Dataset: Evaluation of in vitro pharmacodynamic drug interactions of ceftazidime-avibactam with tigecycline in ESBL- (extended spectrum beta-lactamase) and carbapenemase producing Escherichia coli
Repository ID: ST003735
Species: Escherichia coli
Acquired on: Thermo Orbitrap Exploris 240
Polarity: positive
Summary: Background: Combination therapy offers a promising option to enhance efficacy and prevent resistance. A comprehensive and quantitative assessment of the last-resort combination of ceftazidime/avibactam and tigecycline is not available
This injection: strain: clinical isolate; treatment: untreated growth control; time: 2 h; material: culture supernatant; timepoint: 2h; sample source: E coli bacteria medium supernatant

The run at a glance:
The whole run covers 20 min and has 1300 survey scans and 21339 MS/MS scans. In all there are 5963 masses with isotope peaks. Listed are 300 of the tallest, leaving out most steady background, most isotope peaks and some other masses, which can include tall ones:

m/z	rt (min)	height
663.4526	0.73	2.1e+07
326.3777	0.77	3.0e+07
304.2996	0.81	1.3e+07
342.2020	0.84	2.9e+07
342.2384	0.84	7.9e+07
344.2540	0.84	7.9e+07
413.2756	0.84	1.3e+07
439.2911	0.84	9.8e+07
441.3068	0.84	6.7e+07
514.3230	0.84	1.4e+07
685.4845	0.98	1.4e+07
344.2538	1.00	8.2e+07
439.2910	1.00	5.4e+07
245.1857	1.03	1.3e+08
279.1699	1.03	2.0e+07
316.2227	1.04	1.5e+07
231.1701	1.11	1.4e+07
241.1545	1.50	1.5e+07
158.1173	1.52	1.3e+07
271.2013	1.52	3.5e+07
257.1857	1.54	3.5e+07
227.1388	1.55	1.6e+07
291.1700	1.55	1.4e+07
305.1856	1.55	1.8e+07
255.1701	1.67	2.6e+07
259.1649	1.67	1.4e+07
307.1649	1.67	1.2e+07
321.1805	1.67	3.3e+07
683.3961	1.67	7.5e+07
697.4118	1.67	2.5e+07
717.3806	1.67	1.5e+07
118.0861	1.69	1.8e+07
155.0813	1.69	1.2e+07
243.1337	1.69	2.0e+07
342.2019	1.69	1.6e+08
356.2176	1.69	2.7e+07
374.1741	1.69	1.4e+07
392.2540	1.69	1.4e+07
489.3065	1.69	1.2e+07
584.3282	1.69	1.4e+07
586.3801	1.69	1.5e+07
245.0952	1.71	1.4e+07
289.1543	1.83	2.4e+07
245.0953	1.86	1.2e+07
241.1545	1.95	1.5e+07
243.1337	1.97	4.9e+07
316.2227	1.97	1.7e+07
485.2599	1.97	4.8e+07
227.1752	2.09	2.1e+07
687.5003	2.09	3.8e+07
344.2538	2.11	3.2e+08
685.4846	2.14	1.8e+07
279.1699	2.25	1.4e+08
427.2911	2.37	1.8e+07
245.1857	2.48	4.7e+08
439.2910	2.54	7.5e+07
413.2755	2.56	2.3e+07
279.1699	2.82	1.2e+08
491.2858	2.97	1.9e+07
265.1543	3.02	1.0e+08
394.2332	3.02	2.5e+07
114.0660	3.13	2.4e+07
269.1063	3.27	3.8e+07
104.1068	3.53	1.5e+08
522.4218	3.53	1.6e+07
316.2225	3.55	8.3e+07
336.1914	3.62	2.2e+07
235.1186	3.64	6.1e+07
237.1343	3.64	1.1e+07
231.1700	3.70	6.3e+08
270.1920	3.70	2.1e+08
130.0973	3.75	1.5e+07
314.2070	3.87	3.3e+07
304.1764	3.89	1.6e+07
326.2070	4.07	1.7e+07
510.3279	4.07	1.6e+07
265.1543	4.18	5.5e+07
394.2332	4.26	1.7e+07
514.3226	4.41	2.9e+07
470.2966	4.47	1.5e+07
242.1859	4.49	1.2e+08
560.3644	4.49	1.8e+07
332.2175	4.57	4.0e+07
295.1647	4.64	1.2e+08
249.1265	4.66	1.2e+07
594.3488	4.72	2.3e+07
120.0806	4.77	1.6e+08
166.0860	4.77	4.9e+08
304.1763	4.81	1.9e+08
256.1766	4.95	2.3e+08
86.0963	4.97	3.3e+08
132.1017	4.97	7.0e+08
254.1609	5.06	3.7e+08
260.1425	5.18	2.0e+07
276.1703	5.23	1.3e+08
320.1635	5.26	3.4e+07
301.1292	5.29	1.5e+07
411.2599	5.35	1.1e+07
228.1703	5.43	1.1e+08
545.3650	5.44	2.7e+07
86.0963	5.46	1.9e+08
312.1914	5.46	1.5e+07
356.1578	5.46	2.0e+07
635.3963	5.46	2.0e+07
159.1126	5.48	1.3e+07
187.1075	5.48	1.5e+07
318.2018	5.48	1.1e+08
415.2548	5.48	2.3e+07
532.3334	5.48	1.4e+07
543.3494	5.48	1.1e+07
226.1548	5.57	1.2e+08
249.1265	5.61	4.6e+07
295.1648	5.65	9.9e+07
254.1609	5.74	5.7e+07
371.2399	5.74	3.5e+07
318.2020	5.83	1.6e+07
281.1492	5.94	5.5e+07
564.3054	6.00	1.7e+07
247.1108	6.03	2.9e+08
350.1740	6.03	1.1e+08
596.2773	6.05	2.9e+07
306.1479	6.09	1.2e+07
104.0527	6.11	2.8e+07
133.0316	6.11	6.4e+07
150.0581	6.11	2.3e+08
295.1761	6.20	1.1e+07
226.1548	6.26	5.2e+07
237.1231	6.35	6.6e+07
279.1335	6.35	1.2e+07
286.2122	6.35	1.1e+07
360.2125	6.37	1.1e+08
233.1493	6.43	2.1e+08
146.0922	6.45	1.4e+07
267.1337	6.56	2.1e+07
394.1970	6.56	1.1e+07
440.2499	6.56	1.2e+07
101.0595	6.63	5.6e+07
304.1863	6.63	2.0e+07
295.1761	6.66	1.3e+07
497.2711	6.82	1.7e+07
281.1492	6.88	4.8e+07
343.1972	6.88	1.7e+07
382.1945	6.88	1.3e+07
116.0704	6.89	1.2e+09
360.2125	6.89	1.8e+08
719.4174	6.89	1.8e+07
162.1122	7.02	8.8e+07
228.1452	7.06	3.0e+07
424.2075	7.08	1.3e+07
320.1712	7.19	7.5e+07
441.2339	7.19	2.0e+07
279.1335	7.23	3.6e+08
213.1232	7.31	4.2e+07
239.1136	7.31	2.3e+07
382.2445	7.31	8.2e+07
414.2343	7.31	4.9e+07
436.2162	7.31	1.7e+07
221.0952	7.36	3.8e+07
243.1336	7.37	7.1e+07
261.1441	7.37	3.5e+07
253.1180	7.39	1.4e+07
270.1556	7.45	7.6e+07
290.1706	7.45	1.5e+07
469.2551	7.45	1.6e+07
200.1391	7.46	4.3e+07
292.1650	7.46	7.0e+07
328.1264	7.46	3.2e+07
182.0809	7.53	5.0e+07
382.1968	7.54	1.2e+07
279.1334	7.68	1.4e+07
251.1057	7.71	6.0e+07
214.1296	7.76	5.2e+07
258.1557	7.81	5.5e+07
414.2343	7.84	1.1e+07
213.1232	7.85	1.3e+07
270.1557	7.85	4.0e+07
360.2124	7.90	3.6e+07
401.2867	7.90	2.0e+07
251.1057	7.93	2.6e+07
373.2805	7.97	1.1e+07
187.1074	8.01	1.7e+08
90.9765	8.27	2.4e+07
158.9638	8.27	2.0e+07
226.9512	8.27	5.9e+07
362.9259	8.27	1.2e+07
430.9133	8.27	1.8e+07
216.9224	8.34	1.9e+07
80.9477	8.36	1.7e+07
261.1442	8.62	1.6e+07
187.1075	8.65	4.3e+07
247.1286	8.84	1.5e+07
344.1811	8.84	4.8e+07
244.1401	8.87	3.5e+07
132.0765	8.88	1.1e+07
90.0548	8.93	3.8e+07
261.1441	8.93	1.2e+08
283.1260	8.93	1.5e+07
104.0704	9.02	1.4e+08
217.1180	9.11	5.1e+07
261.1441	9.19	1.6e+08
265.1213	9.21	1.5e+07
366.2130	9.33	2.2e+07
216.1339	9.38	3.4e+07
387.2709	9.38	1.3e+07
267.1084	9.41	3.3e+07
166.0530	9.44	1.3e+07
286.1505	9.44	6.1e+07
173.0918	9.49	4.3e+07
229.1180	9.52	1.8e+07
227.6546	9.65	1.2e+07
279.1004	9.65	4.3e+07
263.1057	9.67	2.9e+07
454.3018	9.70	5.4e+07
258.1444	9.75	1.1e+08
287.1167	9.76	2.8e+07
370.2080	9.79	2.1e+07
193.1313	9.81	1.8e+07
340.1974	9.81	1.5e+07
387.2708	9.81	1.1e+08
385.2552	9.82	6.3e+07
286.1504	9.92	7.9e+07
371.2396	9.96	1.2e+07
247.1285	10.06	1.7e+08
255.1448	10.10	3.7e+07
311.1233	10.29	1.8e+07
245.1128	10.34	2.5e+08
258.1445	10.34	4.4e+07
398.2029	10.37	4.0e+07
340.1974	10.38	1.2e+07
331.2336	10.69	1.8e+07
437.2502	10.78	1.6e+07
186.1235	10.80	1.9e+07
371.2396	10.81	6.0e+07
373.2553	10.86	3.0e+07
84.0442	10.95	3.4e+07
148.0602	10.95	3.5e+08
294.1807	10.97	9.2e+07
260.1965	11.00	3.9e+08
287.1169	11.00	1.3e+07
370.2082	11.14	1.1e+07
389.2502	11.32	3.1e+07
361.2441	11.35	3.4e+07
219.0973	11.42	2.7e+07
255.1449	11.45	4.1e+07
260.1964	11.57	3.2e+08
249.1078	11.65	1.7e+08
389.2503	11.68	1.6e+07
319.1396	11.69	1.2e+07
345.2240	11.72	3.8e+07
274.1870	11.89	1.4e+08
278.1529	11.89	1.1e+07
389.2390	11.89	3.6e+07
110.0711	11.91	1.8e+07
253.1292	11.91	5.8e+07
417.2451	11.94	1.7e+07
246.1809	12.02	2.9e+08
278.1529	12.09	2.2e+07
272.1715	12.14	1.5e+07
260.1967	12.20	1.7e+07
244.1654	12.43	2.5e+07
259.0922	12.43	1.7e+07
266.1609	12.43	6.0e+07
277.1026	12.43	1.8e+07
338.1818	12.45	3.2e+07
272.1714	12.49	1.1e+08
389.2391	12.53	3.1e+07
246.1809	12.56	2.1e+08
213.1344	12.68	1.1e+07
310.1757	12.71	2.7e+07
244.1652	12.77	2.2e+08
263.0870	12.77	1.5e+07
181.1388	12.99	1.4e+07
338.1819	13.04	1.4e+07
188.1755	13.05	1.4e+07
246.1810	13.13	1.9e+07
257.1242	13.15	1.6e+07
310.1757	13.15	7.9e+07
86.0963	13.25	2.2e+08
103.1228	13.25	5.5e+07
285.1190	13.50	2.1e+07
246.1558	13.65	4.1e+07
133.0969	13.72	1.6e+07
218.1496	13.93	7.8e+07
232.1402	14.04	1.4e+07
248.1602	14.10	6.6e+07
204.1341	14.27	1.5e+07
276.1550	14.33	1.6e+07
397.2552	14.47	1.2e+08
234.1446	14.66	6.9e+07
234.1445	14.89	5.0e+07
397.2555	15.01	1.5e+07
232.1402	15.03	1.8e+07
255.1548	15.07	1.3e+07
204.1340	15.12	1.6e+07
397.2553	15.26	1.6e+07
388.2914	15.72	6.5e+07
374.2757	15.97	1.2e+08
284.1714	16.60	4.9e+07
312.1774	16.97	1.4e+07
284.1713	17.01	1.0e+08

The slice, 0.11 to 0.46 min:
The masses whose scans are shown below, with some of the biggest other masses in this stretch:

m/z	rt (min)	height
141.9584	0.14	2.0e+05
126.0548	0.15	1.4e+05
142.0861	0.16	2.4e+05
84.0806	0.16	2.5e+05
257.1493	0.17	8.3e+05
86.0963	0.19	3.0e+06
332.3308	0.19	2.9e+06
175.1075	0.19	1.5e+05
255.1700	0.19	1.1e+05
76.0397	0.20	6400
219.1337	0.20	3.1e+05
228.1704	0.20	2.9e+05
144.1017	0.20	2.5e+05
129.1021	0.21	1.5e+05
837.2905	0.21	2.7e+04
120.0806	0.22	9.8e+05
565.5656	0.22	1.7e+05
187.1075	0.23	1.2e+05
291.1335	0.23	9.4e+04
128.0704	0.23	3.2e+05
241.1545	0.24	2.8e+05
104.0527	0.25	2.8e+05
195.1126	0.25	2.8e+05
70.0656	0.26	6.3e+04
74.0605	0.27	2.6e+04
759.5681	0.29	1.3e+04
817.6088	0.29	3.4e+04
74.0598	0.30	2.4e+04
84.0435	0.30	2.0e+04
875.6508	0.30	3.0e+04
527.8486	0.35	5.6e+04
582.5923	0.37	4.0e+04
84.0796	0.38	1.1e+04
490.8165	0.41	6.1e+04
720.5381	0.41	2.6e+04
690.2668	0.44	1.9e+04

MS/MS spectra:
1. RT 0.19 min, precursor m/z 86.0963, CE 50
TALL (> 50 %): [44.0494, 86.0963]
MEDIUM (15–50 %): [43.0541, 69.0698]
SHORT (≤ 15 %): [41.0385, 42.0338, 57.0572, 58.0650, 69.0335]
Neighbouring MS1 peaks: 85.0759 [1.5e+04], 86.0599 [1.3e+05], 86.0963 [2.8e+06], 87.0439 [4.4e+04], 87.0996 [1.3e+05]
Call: Composition C5H12N+; not identified further. May be an in-source fragment.
Assigned peaks:
86.0963: precursor
69.0698: C5H9+
58.0650: C3H8N+
44.0494: C2H6N+
43.0541: C3H7+
42.0338: C2H4N+
41.0385: C3H5+

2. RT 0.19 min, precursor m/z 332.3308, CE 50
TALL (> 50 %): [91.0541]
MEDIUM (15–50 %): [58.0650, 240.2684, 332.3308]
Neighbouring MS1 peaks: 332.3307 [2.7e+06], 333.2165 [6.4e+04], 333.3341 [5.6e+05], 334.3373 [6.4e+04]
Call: Benzyl-dimethyl-tetradecylammonium, CCCCCCCCCCCCCC[N+](C)(C)Cc1ccccc1 or a close isomer (C23H42N, [M]+). Class: Benzene and substituted derivatives.
Assigned peaks:
332.3308: precursor
240.2684: C16H34N+
91.0541: C7H7+
58.0650: C3H8N+

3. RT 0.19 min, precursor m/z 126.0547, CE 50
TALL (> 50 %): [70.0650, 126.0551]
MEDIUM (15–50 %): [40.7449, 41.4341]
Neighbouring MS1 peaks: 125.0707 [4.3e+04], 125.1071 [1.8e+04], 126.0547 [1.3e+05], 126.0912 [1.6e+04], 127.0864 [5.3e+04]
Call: Composition C6H8NO2+; not identified further. A better scan would help confirm this.
Assigned peaks:
126.0551: precursor
70.0650: C4H8N+

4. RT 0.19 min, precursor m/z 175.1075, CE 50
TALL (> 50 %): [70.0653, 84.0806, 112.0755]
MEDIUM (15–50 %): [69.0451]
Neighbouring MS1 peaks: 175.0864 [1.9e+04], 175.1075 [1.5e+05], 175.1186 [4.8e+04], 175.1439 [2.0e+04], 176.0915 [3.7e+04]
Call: Composition C7H15N2O3+; not identified further. Class: Carboxylic acids and derivatives.
Chance of each structure for C7H14N2O3 [M+H]+:
14% N-epsilon-Formyl-L-lysine, NC(CCCCNC=O)C(=O)O
86% none of these
Assigned peaks:
112.0755: C6H10NO+
84.0806: C5H10N+
70.0653: C4H8N+
69.0451: C3H5N2+

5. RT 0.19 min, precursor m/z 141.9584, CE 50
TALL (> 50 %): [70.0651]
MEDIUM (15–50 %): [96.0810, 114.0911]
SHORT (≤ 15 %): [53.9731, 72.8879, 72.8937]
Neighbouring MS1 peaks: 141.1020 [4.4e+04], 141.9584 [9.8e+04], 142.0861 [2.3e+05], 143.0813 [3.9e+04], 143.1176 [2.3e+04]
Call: No confident formula. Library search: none. The spectrum may be mixed.

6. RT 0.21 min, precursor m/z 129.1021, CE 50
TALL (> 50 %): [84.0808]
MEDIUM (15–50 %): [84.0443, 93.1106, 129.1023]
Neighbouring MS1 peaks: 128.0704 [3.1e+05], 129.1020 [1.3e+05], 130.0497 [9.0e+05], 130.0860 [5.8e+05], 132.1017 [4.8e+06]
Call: Ion C6H13N2O+, likely [M+H]+ of C6H12N2O; structure open. Class: Carboxylic acids and derivatives.
Chance of each structure for C6H12N2O [M+H]+:
18% NC1CCCCNC1=O
82% none of these
Assigned peaks:
129.1023: precursor
84.0808: C5H10N+
84.0443: C4H6NO+

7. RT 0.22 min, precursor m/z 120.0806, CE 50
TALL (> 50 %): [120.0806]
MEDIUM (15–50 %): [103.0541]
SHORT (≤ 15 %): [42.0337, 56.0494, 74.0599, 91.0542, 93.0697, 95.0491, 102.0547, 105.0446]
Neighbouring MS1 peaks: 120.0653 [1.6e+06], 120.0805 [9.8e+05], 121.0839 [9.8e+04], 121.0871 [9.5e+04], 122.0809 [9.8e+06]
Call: Composition C8H10N+; not identified further. May be an in-source fragment.
Assigned peaks:
120.0806: precursor
103.0541: C8H7+
93.0697: C7H9+
91.0542: C7H7+
56.0494: C3H6N+

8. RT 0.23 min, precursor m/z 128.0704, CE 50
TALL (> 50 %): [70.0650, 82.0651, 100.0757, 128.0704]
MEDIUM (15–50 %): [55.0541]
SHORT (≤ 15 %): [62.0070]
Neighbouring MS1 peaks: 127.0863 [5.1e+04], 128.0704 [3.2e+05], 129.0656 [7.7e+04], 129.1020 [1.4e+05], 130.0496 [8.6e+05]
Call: Ion C6H10NO2+, likely [M+H]+ of C6H9NO2; structure open.
Assigned peaks:
128.0704: precursor
100.0757: C5H10NO+
82.0651: C5H8N+
70.0650: C4H8N+
55.0541: C4H7+

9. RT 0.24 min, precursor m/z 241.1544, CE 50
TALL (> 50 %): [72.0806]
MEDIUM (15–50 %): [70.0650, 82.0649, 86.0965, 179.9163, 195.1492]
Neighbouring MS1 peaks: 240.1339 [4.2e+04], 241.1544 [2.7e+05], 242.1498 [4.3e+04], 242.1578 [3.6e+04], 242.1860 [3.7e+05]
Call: Composition C12H21N2O3+; not identified further. Class: Carboxylic acids and derivatives.
Assigned peaks:
195.1492: C11H19N2O+
86.0965: C5H12N+
82.0649: C5H8N+
72.0806: C4H10N+
70.0650: C4H8N+

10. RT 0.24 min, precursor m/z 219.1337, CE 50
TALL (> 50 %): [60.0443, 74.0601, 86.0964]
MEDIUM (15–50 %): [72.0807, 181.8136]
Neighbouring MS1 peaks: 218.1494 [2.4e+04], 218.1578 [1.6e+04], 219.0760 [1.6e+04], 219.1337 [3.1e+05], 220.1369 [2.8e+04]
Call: Ion C9H19N2O4+, likely [M+H]+ of C9H18N2O4; structure open. Class: Carboxylic acids and derivatives.
Chance of each structure for C9H18N2O4 [M+H]+:
5% Leu-Ser, CC(C)CC(N)C(=O)NC(CO)C(=O)O
5% Serylleucine, CC(C)CC(NC(=O)C(N)CO)C(=O)O
90% none of these
Assigned peaks:
86.0964: C5H12N+
74.0601: C3H8NO+
72.0807: C4H10N+
60.0443: C2H6NO+

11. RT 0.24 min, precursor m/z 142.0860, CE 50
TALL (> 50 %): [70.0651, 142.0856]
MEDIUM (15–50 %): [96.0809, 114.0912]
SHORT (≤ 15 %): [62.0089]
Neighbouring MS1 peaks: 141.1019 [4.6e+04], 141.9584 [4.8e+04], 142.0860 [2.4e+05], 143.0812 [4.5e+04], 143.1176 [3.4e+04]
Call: Composition C7H12NO2+; not identified further.
Chance of each structure for C7H11NO2 [M+H]+:
14% CC1OC(=O)C2CCCN12
86% none of these
Assigned peaks:
142.0856: precursor
114.0912: C6H12NO+
96.0809: C6H10N+
70.0651: C4H8N+

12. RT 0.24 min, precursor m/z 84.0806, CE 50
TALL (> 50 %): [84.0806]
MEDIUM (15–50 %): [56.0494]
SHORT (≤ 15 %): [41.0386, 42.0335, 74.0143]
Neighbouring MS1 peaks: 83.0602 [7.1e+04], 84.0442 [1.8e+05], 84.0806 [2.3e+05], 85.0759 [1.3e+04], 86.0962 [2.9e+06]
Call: Composition C5H10N+; not identified further.
Assigned peaks:
84.0806: precursor
56.0494: C3H6N+
42.0335: C2H4N+
41.0386: C3H5+

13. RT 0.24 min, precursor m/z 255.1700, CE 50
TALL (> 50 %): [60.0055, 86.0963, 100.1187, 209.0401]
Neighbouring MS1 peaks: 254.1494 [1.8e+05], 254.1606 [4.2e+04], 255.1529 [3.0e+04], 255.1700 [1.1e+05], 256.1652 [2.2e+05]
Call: Ion formula probably C13H23N2O3+. Some main peaks are unassigned, so the spectrum may be mixed.

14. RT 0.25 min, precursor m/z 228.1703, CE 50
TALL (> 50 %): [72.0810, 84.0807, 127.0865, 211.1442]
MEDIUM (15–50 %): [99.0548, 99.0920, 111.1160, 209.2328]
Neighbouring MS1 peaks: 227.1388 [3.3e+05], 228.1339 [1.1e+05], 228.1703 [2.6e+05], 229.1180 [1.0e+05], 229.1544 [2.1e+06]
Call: Composition C11H22N3O2+; not identified further.
Assigned peaks:
211.1442: C11H19N2O2+
127.0865: C6H11N2O+
111.1160: C8H15+
99.0920: C5H11N2+
99.0548: C4H7N2O+
84.0807: C5H10N+
72.0810: C4H10N+

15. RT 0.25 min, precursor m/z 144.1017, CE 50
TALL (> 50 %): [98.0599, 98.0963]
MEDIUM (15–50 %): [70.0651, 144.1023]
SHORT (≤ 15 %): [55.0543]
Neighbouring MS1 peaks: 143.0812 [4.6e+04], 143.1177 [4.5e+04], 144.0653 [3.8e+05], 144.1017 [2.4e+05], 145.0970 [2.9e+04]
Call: Composition C7H14NO2+; not identified further.
Assigned peaks:
144.1023: precursor
98.0963: C6H12N+
98.0599: C5H8NO+
70.0651: C4H8N+
55.0543: C4H7+

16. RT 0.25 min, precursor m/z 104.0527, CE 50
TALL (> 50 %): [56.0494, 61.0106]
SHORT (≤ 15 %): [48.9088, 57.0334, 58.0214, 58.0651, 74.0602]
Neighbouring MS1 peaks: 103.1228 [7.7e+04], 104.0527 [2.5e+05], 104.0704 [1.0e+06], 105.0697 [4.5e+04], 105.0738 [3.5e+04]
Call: Composition C4H10NS+; not identified further. May be an in-source fragment.
Assigned peaks:
61.0106: C2H5S+
58.0651: C3H8N+
56.0494: C3H6N+

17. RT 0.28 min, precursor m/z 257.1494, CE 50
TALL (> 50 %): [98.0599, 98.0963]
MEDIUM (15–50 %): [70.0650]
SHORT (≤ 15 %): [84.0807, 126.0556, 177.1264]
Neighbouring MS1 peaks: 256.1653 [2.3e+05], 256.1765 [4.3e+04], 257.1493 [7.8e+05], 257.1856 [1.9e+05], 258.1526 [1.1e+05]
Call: Composition C12H21N2O4+; not identified further. Class: Carboxylic acids and derivatives.
Assigned peaks:
126.0556: C6H8NO2+
98.0963: C6H12N+
98.0599: C5H8NO+
84.0807: C5H10N+
70.0650: C4H8N+

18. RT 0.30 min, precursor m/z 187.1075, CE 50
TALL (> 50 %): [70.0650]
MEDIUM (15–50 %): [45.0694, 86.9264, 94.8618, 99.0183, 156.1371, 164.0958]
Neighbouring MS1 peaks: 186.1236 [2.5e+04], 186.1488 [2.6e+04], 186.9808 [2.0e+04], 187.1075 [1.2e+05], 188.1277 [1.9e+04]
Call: Ion C8H15N2O3+, likely [M+H]+ of C8H14N2O3; structure open. Class: Carboxylic acids and derivatives.
Chance of each structure for C8H14N2O3 [M+H]+:
43% Alanyl-proline, CC(N)C(=O)N1CCCC1C(=O)O
57% none of these
Assigned peaks:
99.0183: C3H3N2O2+
70.0650: C4H8N+
45.0694: C3H9+

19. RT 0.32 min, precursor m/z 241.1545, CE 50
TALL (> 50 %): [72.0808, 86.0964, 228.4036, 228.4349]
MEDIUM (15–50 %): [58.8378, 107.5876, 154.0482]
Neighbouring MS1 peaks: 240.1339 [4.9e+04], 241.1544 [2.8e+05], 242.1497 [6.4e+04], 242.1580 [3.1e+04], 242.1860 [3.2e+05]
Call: Ion C12H21N2O3+, likely [M+H]+ of C12H20N2O3; structure open. Some main peaks are unassigned, so the spectrum may be mixed.

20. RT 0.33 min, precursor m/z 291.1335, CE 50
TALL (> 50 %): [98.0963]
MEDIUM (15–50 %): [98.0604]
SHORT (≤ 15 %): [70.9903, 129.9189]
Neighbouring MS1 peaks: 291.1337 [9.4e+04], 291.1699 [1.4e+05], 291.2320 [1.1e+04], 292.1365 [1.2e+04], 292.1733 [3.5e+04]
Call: Ion C15H19N2O4+, likely [M+H]+ of C15H18N2O4; structure open. A better scan would help confirm this. The spectrum may be mixed.
Assigned peaks:
98.0963: C6H12N+
98.0604: C5H8NO+

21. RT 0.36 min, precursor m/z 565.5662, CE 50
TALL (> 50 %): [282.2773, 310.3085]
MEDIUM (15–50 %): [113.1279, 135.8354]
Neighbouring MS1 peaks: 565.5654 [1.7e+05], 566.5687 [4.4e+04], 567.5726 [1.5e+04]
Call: Composition C36H73N2O2+; not identified further. A better scan would help confirm this.

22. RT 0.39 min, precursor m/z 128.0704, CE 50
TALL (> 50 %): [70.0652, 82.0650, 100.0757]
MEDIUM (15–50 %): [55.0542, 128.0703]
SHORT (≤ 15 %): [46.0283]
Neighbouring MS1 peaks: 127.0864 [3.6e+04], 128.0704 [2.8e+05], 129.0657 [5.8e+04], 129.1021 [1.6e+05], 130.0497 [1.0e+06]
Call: Ion C6H10NO2+, likely [M+H]+ of C6H9NO2; structure open.
Assigned peaks:
128.0703: precursor
100.0757: C5H10NO+
82.0650: C5H8N+
70.0652: C4H8N+
55.0542: C4H7+
46.0283: CH4NO+

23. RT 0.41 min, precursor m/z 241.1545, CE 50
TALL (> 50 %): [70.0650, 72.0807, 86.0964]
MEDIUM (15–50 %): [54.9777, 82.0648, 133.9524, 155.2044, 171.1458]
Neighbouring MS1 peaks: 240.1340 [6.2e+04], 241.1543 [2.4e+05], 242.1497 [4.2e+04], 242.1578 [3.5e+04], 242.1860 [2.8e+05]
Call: Composition C12H21N2O3+; not identified further.
Assigned peaks:
86.0964: C5H12N+
82.0648: C5H8N+
72.0807: C4H10N+
70.0650: C4H8N+

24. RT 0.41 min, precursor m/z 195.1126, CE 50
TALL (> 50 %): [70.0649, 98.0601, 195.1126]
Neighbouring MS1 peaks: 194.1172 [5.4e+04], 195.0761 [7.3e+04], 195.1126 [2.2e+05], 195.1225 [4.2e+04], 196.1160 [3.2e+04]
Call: Composition C10H15N2O2+; not identified further.
Assigned peaks:
195.1126: precursor
98.0601: C5H8NO+
70.0649: C4H8N+

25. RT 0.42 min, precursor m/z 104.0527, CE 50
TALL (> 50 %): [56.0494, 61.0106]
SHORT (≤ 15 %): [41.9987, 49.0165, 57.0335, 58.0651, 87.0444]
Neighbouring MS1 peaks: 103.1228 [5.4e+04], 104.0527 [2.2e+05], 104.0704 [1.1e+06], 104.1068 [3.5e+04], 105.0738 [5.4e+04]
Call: Composition C4H10NS+; not identified further. May be an in-source fragment.
Assigned peaks:
61.0106: C2H5S+
58.0651: C3H8N+
56.0494: C3H6N+

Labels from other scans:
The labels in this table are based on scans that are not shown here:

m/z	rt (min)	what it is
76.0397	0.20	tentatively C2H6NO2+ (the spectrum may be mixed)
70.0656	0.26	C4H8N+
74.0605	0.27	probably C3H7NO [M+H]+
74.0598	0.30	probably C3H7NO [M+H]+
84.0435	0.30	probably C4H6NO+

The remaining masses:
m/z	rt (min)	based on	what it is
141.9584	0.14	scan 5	no label
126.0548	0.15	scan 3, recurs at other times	probably C6H8NO2+ (perhaps background, or a peak's tail)
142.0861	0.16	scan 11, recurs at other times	C7H12NO2+ (perhaps background, or a peak's tail)
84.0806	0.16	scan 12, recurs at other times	C5H10N+ (perhaps background, or a peak's tail)
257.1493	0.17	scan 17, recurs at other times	C12H21N2O4+ (perhaps background, or a peak's tail)
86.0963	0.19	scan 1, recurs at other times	C5H12N+ (perhaps background, or a peak's tail)
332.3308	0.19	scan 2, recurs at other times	Benzyl-dimethyl-tetradecylammonium or an isomer, C23H42N [M]+, usually a lab contaminant (perhaps background, or a peak's tail)
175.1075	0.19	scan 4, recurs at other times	C7H15N2O3+ (perhaps background, or a peak's tail)
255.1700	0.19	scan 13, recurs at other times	tentatively C13H23N2O3+ (the spectrum may be mixed) (perhaps background, or a peak's tail)
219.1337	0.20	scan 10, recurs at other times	probably C9H18N2O4 [M+H]+ (perhaps background, or a peak's tail)
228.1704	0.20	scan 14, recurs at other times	C11H22N3O2+ (perhaps background, or a peak's tail)
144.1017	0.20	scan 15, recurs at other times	C7H14NO2+ (perhaps background, or a peak's tail)
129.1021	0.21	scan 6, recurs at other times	probably C6H12N2O [M+H]+ (perhaps background, or a peak's tail)
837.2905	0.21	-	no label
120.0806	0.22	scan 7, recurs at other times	C8H10N+ (perhaps background, or a peak's tail)
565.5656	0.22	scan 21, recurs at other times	probably C36H73N2O2+ (perhaps background, or a peak's tail)
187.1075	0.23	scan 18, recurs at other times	probably C8H14N2O3 [M+H]+ (perhaps background, or a peak's tail)
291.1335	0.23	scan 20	probably C15H18N2O4 [M+H]+ (the spectrum may be mixed)
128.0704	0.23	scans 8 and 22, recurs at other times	probably C6H9NO2 [M+H]+ (perhaps background, or a peak's tail)
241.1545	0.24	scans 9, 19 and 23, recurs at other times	probably C12H20N2O3 [M+H]+ (the spectrum may be mixed) (perhaps background, or a peak's tail)
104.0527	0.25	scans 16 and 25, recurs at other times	C4H10NS+ (perhaps background, or a peak's tail)
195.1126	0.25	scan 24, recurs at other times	C10H15N2O2+ (perhaps background, or a peak's tail)
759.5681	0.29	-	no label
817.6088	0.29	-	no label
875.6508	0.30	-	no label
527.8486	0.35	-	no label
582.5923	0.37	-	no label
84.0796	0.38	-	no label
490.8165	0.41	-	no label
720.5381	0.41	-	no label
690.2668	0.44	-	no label